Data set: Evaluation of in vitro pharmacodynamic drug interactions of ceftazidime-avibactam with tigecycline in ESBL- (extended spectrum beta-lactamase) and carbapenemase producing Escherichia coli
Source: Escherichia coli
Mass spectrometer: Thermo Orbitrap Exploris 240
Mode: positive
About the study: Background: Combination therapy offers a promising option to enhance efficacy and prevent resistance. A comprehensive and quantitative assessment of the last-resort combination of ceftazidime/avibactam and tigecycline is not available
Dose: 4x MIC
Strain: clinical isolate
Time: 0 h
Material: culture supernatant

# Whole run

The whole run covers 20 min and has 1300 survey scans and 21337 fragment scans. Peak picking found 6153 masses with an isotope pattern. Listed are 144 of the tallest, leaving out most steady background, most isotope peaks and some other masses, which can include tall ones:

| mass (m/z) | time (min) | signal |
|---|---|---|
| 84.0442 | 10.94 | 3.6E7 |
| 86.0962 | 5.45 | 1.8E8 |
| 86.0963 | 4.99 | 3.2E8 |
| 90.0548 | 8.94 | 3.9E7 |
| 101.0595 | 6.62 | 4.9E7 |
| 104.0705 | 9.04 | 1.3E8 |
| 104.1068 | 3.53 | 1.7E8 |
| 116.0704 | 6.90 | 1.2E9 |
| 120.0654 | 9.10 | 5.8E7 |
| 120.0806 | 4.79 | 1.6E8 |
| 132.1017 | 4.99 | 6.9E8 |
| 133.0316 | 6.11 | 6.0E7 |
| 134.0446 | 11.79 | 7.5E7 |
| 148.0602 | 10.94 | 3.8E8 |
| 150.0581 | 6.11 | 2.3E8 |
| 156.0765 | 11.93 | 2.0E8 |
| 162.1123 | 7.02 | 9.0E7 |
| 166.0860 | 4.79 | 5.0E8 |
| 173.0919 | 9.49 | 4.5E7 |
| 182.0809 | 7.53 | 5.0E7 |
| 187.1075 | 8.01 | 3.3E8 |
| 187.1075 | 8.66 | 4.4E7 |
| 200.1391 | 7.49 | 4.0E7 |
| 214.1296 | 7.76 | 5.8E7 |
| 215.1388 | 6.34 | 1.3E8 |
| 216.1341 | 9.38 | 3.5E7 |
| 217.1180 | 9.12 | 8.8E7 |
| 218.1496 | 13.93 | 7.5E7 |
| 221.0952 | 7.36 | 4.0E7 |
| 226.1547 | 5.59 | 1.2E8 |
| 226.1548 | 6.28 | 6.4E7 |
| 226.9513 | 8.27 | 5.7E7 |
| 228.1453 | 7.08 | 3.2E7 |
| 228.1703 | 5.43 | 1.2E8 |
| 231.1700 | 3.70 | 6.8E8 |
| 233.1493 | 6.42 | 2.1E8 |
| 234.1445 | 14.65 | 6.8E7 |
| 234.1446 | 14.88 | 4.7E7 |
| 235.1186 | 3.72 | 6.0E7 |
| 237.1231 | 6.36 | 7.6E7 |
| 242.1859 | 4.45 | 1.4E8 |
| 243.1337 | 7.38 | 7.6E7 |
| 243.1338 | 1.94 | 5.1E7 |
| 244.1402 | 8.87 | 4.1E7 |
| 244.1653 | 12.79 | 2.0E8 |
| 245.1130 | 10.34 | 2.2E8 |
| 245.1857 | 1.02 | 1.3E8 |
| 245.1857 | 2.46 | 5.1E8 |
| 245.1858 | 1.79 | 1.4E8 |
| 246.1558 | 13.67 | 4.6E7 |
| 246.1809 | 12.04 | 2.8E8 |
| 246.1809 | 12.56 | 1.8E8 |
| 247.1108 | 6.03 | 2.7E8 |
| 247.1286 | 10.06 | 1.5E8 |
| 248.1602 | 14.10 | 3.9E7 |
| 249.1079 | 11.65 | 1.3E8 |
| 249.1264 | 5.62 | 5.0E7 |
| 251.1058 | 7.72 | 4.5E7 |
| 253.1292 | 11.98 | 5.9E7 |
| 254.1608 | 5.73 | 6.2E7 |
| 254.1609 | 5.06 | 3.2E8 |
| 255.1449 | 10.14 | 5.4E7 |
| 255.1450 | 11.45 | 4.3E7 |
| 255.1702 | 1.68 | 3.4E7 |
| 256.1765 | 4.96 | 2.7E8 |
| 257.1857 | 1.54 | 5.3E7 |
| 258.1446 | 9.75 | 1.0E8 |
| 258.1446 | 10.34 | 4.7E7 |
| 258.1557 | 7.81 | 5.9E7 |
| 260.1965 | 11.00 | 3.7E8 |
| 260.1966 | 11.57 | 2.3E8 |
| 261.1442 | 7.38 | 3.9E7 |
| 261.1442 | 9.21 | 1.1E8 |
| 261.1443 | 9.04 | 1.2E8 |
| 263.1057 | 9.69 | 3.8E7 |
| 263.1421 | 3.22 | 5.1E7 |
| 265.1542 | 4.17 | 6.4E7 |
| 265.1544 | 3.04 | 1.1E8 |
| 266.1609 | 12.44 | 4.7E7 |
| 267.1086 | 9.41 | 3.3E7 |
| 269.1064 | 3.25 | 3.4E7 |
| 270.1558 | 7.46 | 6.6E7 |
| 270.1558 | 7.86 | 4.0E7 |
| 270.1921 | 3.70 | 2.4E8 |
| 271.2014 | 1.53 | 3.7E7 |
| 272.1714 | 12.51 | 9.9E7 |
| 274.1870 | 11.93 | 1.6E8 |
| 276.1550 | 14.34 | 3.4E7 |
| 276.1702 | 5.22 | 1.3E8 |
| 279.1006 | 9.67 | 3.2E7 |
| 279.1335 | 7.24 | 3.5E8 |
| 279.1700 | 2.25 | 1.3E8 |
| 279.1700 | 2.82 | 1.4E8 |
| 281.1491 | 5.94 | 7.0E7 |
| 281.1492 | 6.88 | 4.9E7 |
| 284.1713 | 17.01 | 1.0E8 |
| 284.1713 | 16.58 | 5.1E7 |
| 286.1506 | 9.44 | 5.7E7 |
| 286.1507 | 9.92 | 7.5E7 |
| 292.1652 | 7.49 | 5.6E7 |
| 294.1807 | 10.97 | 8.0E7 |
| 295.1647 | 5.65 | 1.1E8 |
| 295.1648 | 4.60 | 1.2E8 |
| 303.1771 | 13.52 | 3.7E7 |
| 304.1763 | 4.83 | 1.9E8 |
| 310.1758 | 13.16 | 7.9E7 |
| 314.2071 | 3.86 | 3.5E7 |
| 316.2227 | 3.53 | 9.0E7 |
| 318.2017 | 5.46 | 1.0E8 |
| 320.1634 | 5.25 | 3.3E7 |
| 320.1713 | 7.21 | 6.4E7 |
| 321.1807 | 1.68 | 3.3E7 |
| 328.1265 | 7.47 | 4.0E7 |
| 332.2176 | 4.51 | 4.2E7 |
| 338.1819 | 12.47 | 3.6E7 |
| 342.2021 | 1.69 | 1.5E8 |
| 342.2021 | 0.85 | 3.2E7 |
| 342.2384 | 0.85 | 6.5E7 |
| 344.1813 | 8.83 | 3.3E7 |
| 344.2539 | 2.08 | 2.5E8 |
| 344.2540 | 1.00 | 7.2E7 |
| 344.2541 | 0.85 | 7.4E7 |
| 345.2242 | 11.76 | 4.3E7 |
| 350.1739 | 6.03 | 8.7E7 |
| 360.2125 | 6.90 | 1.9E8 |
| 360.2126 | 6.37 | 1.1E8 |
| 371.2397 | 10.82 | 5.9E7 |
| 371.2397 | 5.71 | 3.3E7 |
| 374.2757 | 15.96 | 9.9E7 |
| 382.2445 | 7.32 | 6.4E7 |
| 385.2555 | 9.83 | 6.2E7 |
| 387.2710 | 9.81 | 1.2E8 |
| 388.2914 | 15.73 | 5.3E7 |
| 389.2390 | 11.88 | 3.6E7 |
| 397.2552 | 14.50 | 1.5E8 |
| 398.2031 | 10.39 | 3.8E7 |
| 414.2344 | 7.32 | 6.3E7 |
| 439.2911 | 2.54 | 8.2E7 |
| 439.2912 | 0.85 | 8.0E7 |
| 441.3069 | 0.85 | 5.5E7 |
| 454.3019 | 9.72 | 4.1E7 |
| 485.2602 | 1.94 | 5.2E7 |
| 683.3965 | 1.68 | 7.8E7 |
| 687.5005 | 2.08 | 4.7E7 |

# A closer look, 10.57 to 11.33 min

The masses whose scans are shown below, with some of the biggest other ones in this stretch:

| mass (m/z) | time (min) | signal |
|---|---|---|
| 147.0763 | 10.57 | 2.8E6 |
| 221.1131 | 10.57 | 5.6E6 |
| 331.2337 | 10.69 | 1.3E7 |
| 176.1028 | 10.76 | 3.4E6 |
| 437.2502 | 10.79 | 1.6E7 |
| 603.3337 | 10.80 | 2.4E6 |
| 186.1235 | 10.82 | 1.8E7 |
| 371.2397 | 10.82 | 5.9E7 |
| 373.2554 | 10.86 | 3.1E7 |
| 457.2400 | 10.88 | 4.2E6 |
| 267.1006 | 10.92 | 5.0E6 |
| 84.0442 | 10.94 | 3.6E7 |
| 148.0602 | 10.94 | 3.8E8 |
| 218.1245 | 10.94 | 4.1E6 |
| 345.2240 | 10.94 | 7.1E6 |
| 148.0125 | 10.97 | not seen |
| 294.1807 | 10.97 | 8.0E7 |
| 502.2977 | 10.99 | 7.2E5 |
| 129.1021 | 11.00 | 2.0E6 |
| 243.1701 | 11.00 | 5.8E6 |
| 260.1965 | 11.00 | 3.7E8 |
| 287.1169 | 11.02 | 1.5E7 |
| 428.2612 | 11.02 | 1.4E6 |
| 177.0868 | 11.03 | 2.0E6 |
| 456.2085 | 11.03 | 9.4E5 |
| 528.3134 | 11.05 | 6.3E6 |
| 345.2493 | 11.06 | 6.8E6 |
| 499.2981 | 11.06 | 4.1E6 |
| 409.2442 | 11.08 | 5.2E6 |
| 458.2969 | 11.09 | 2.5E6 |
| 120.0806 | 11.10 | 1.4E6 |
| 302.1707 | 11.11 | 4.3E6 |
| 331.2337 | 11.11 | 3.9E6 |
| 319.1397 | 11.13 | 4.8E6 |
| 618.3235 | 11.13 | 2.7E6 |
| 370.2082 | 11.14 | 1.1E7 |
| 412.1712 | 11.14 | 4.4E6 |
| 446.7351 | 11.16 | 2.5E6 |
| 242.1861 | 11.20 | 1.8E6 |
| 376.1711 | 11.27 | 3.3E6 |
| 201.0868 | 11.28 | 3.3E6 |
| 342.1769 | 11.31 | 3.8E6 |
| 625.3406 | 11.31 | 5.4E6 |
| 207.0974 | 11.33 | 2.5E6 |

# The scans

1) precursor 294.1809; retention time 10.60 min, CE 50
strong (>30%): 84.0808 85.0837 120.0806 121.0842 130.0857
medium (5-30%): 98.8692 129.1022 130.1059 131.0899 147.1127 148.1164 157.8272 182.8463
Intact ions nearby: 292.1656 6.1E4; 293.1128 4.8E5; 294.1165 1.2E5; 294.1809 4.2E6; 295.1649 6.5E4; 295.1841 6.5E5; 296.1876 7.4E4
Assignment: Likely formula C15H23N3O3 ([M+H]+, ion C15H24N3O3+).
Candidates for C15H23N3O3 [M+H]+, with the chance of each: phenylalanyllysine, NCCCCC(NC(=O)C(N)Cc1ccccc1)C(=O)O 45%; Lysylphenylalanine, NCCCCC(N)C(=O)NC(Cc1ccccc1)C(=O)O 22%; not listed 33%
Fragment ions: m/z 147.1127 C6H15N2O2+; m/z 130.0857 C6H12NO2+; m/z 129.1022 C6H13N2O+; m/z 120.0806 C8H10N+; m/z 84.0808 C5H10N+

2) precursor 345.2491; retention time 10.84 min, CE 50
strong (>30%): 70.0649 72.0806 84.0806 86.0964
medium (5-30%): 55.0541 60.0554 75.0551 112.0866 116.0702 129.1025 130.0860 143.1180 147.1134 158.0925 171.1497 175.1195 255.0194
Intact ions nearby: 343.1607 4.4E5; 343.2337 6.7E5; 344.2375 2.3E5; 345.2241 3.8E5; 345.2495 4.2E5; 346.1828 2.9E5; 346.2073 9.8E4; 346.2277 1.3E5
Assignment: Likely formula C16H32N4O4 ([M+H]+, ion C16H33N4O4+).
Fragment ions: m/z 175.1195 C6H15N4O2+; m/z 171.1497 C9H19N2O+; m/z 158.0925 C6H12N3O2+; m/z 147.1134 C6H15N2O2+; m/z 143.1180 C7H15N2O+; m/z 130.0860 C6H12NO2+; m/z 129.1025 C6H13N2O+; m/z 116.0702 C5H10NO2+; m/z 112.0866 C5H10N3+; m/z 86.0964 C5H12N+; m/z 84.0806 C5H10N+; m/z 75.0551 C2H7N2O+; m/z 72.0806 C4H10N+; m/z 70.0649 C4H8N+; m/z 55.0541 C4H7+

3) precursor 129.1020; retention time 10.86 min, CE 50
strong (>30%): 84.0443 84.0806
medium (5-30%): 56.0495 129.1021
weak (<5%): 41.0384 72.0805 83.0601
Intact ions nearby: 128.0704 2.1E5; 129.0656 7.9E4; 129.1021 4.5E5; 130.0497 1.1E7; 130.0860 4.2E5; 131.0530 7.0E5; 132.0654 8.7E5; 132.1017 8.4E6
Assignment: The ion is C6H13N2O+. Possibly formed in the source.
Fragment ions: m/z 129.1021 C6H13N2O+ precursor; m/z 84.0806 C5H10N+ loss of CH3NO; m/z 84.0443 C4H6NO+ loss of C2H7N; m/z 56.0495 C3H6N+ loss of C3H7NO; m/z 41.0384 C3H5+ loss of C3H8N2O

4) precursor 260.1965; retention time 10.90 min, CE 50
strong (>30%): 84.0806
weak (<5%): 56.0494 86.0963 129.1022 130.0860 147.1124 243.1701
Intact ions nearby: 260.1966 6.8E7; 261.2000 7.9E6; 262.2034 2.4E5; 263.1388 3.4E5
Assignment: [M+H]+, C12H25N3O3, CC(C)CC(NC(=O)C(N)CCCCN)C(=O)O, H-Lys-Leu-OH [level 2] Isomers are not excluded.
Fragment ions: m/z 243.1701 C12H23N2O3+ loss of NH3; m/z 147.1124 C6H15N2O2+; m/z 130.0860 C6H12NO2+; m/z 129.1022 C6H13N2O+; m/z 86.0963 C5H12N+; m/z 84.0806 C5H10N+; m/z 56.0494 C3H6N+

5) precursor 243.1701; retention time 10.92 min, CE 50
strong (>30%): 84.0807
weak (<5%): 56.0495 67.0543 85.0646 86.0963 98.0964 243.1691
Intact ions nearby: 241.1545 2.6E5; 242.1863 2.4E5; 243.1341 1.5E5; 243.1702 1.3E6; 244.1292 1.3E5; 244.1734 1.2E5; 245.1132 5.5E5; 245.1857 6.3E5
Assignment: Appears at about the same time as scan 4, and the two masses fit one molecule, C12H25N3O3, as [M+H]+ there and [M+H-NH3]+ here. That would make the ion C12H23N2O3+.
Fragment ions: m/z 243.1691 C12H23N2O3+ precursor; m/z 98.0964 C6H12N+; m/z 84.0807 C5H10N+

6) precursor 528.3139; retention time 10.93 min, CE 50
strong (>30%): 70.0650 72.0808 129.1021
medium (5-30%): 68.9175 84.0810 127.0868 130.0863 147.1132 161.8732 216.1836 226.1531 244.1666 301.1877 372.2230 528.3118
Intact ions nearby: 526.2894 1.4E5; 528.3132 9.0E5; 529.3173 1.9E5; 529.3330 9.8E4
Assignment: Likely formula C23H41N7O7 ([M+H]+, ion C23H42N7O7+). Likely class: Polypeptides.
Fragment ions: m/z 528.3118 C23H42N7O7+ precursor; m/z 372.2230 C16H30N5O5+; m/z 147.1132 C6H15N2O2+; m/z 130.0863 C6H12NO2+; m/z 129.1021 C6H13N2O+; m/z 127.0868 C6H11N2O+; m/z 84.0810 C5H10N+; m/z 72.0808 C4H10N+; m/z 70.0650 C4H8N+

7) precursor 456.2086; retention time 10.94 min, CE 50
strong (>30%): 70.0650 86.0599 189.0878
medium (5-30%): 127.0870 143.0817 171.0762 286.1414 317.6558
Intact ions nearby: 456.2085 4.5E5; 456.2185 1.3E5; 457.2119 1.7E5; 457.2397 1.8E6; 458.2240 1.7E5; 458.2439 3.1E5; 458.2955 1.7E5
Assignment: Likely formula C19H29N5O8 ([M+H]+, ion C19H30N5O8+).
Fragment ions: m/z 189.0878 C7H13N2O4+; m/z 171.0762 C7H11N2O3+; m/z 143.0817 C6H11N2O2+; m/z 127.0870 C6H11N2O+; m/z 86.0599 C4H8NO+; m/z 70.0650 C4H8N+

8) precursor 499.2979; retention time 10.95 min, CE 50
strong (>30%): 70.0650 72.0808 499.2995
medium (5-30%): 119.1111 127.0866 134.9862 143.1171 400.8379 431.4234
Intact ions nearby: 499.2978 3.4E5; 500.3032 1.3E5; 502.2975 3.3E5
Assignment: Likely formula C21H38N8O6 ([M+H]+, ion C21H39N8O6+).
Fragment ions: m/z 499.2995 C21H39N8O6+ precursor; m/z 143.1171 C7H15N2O+; m/z 127.0866 C6H11N2O+; m/z 72.0808 C4H10N+; m/z 70.0650 C4H8N+

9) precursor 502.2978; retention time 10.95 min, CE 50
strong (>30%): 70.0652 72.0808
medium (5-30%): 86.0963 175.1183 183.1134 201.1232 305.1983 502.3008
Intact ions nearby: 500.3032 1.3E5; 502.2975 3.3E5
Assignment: Likely formula C21H39N7O7 ([M+H]+, ion C21H40N7O7+).
Candidates for C21H39N7O7 [M+H]+, with the chance of each: CC(C)C(NC(=O)C(N)CCC(=O)O)C(=O)NC(C(=O)NC(CCCNC(=N)N)C(=O)O)C(C)C (in silico) 10%; CC(C)C(N)C(=O)NC(CCC(=O)O)C(=O)NC(C(=O)NC(CCCNC(=N)N)C(=O)O)C(C)C (in silico) 6%; not listed 84%
Fragment ions: m/z 502.3008 C21H40N7O7+ precursor; m/z 201.1232 C9H17N2O3+; m/z 183.1134 C9H15N2O2+; m/z 175.1183 C6H15N4O2+; m/z 86.0963 C5H12N+; m/z 72.0808 C4H10N+; m/z 70.0652 C4H8N+

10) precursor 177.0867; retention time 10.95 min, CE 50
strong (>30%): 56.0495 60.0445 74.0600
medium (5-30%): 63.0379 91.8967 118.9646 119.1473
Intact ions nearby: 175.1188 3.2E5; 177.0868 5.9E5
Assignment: Likely formula C6H12N2O4 ([M+H]+, ion C6H13N2O4+). Likely class: Carboxylic acids and derivatives.
Candidates for C6H12N2O4 [M+H]+, with the chance of each: H-Thr-Gly-OH, CC(O)C(N)C(=O)NCC(=O)O 18%; Glycyl-dl-threonine, CC(O)C(NC(=O)CN)C(=O)O 12%; H-ser-ala-oh, CC(NC(=O)C(N)CO)C(=O)O 4%; CNC(CO)C(=O)NCC(=O)O (in silico) 3%; not listed 63%
Fragment ions: m/z 74.0600 C3H8NO+; m/z 60.0445 C2H6NO+; m/z 56.0495 C3H6N+

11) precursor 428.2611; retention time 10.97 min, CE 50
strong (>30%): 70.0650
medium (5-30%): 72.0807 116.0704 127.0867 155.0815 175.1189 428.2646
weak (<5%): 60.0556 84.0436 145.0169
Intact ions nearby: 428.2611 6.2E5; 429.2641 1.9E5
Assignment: Likely formula C18H33N7O5 ([M+H]+, ion C18H34N7O5+).
Candidates for C18H33N7O5 [M+H]+, with the chance of each: CC(C)C(N)C(=O)NCC(=O)N1CCCC1C(=O)NC(CCCNC(=N)N)C(=O)O (in silico) 11%; not listed 89%
Fragment ions: m/z 428.2646 C18H34N7O5+ precursor; m/z 175.1189 C6H15N4O2+; m/z 155.0815 C7H11N2O2+; m/z 127.0867 C6H11N2O+; m/z 116.0704 C5H10NO2+; m/z 72.0807 C4H10N+; m/z 70.0650 C4H8N+

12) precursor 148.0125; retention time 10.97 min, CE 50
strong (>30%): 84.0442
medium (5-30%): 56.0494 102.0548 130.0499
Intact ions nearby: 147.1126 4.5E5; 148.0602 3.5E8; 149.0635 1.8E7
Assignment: Unknown.

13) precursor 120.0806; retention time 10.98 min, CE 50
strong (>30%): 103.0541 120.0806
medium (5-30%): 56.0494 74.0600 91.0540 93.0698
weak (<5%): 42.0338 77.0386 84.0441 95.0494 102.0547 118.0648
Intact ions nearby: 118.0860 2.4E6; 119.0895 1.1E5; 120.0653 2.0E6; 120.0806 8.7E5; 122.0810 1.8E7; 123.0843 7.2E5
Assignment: The ion is C8H10N+. Possibly formed in the source.
Fragment ions: m/z 120.0806 C8H10N+ precursor; m/z 103.0541 C8H7+ loss of NH3; m/z 93.0698 C7H9+ loss of HCN; m/z 91.0540 C7H7+ loss of CH3N; m/z 77.0386 C6H5+ loss of C2H5N; m/z 56.0494 C3H6N+ loss of C5H4

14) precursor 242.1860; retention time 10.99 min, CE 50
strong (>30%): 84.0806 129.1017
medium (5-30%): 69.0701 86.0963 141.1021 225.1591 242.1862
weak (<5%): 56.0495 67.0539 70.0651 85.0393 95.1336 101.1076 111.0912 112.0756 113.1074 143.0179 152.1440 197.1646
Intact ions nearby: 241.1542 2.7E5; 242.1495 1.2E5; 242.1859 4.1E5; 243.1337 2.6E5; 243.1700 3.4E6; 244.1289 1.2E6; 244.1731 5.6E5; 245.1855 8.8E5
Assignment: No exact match. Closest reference: H-Lys-Leu-OH, CC(C)CC(NC(=O)C(N)CCCCN)C(=O)O ([M+H]+ 260.1969), shifted by -18.0106 (-H2O). (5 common, 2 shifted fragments) Ion formula C12H24N3O2+. Most simply water lost: an anhydro form, or an in-source dehydration ion of the same compound, position undetermined. The scaffold is a hypothesis.
Fragment ions: m/z 242.1862 C12H24N3O2+ precursor; m/z 225.1591 C12H21N2O2+ loss of NH3; m/z 197.1646 C11H21N2O+ loss of CH3NO; m/z 129.1017 C6H13N2O+; m/z 112.0756 C6H10NO+; m/z 111.0912 C6H11N2+; m/z 101.1076 C5H13N2+; m/z 86.0963 C5H12N+; m/z 84.0806 C5H10N+; m/z 67.0539 C5H7+; m/z 56.0495 C3H6N+

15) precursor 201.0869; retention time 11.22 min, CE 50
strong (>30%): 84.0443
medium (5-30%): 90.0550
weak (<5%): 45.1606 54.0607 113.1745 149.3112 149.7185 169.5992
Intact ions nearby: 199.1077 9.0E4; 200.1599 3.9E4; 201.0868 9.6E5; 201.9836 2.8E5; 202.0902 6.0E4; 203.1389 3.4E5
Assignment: The ion is C8H13N2O4+. Likely class: Carboxylic acids and derivatives.
Candidates for C8H12N2O4 [M+H]+, with the chance of each: 2-[[(2S)-5-oxopyrrolidine-2-carbonyl]amino]propanoic acid, CC(NC(=O)C1CCC(=O)N1)C(=O)O 15%; not listed 85%
Fragment ions: m/z 90.0550 C3H8NO2+; m/z 84.0443 C4H6NO+

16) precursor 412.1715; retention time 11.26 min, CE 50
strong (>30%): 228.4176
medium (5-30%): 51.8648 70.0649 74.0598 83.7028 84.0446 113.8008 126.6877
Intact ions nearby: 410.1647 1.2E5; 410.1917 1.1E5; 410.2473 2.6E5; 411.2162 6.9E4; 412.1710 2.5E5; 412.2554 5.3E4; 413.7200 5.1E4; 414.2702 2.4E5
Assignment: The ion is C18H26N3O8+. This scan alone may not settle the call. Some main peaks are unassigned, so the spectrum may be mixed.

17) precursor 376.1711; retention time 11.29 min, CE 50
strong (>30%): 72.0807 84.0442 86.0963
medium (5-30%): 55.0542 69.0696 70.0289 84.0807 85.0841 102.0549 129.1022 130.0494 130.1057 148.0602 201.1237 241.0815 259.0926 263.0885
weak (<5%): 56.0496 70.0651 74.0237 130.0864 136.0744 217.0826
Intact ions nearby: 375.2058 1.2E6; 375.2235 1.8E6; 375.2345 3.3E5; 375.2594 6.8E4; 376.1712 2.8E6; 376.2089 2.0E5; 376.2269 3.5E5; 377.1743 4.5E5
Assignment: Likely formula C15H25N3O8 ([M+H]+, ion C15H26N3O8+).
Fragment ions: m/z 259.0926 C10H15N2O6+; m/z 241.0815 C10H13N2O5+; m/z 201.1237 C9H17N2O3+; m/z 148.0602 C5H10NO4+; m/z 130.0494 C5H8NO3+; m/z 129.1022 C6H13N2O+; m/z 102.0549 C4H8NO2+; m/z 86.0963 C5H12N+; m/z 84.0807 C5H10N+; m/z 84.0442 C4H6NO+; m/z 74.0237 C2H4NO2+; m/z 72.0807 C4H10N+; m/z 70.0289 C3H4NO+; m/z 69.0696 C5H9+; m/z 55.0542 C4H7+

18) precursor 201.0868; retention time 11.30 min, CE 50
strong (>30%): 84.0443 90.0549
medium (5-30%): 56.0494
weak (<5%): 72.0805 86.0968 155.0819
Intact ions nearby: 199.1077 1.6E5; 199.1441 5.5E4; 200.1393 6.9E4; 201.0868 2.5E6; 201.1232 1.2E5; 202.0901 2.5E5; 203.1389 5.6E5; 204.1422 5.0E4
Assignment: The ion is C8H13N2O4+.
Candidates, with the chance of each: 2-[[(2S)-5-oxopyrrolidine-2-carbonyl]amino]propanoic acid, CC(NC(=O)C1CCC(=O)N1)C(=O)O as [M+H]+ 39%; r-glutamyl alanine, CC(NC(=O)C(N)CCC(=O)O)C(=O)O as [M+H-H2O]+ 10%; not listed 51%
Fragment ions: m/z 90.0549 C3H8NO2+; m/z 84.0443 C4H6NO+; m/z 56.0494 C3H6N+

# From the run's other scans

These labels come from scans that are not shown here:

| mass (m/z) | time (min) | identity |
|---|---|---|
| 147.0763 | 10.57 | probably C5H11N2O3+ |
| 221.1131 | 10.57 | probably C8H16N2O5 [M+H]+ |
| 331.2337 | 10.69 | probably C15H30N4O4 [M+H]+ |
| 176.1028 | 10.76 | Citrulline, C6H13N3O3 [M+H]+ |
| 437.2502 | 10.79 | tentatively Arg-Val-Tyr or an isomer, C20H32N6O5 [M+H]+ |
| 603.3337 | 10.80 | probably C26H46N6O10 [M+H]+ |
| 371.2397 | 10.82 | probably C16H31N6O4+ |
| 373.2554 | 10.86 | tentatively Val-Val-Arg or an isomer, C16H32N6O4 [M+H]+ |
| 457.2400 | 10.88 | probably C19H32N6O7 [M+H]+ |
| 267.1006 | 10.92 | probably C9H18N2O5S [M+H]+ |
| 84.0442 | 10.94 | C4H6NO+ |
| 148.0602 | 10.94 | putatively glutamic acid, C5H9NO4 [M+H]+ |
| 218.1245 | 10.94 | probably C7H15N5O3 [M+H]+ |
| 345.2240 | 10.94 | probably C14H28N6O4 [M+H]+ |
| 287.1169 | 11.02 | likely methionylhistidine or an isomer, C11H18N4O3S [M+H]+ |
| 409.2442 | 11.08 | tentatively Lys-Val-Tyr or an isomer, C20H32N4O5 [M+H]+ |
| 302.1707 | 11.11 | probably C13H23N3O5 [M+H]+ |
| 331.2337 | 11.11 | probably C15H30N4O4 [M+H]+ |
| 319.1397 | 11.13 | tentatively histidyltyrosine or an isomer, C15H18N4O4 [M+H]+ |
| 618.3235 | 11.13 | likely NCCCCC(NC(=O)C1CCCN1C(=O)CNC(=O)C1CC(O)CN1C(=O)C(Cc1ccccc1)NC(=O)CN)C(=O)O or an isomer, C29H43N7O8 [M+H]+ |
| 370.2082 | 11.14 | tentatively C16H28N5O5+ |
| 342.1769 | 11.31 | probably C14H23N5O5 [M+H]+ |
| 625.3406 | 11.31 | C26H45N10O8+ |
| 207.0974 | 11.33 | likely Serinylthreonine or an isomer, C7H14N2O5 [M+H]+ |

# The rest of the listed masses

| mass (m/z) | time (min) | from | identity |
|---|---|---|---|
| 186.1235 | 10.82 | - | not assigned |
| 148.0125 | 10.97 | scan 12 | not assigned |
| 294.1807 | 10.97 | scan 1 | probably C15H23N3O3 [M+H]+ |
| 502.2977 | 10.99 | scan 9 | probably C21H39N7O7 [M+H]+ |
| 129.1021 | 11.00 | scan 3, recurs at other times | C6H13N2O+ (perhaps background, or a peak's tail) |
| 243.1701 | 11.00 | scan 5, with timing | probably [M+H-NH3]+ of the molecule that gives 260.1965 (putatively H-Lys-Leu-OH or an isomer) |
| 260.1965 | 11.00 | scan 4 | putatively H-Lys-Leu-OH or an isomer, C12H25N3O3 [M+H]+ |
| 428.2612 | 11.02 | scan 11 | probably C18H33N7O5 [M+H]+ |
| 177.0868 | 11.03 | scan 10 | probably C6H12N2O4 [M+H]+ |
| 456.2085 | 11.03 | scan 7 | probably C19H29N5O8 [M+H]+ |
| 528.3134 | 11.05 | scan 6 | probably C23H41N7O7 [M+H]+ |
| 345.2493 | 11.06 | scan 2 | probably C16H32N4O4 [M+H]+ |
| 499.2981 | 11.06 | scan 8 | probably C21H38N8O6 [M+H]+ |
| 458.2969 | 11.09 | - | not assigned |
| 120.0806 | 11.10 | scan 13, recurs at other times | C8H10N+ (perhaps background, or a peak's tail) |
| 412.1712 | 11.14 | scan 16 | probably C18H26N3O8+ (the spectrum may be mixed) |
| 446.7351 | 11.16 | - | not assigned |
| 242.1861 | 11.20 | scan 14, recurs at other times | C12H24N3O2+ (perhaps background, or a peak's tail) |
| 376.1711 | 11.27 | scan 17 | probably C15H25N3O8 [M+H]+ |
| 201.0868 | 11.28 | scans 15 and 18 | C8H13N2O4+ |

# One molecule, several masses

- At 11.00 min, 2 masses probably come from one molecule, putatively H-Lys-Leu-OH or an isomer (C12H25N3O3): 260.1965 [M+H]+ and 243.1701 [M+H-NH3]+.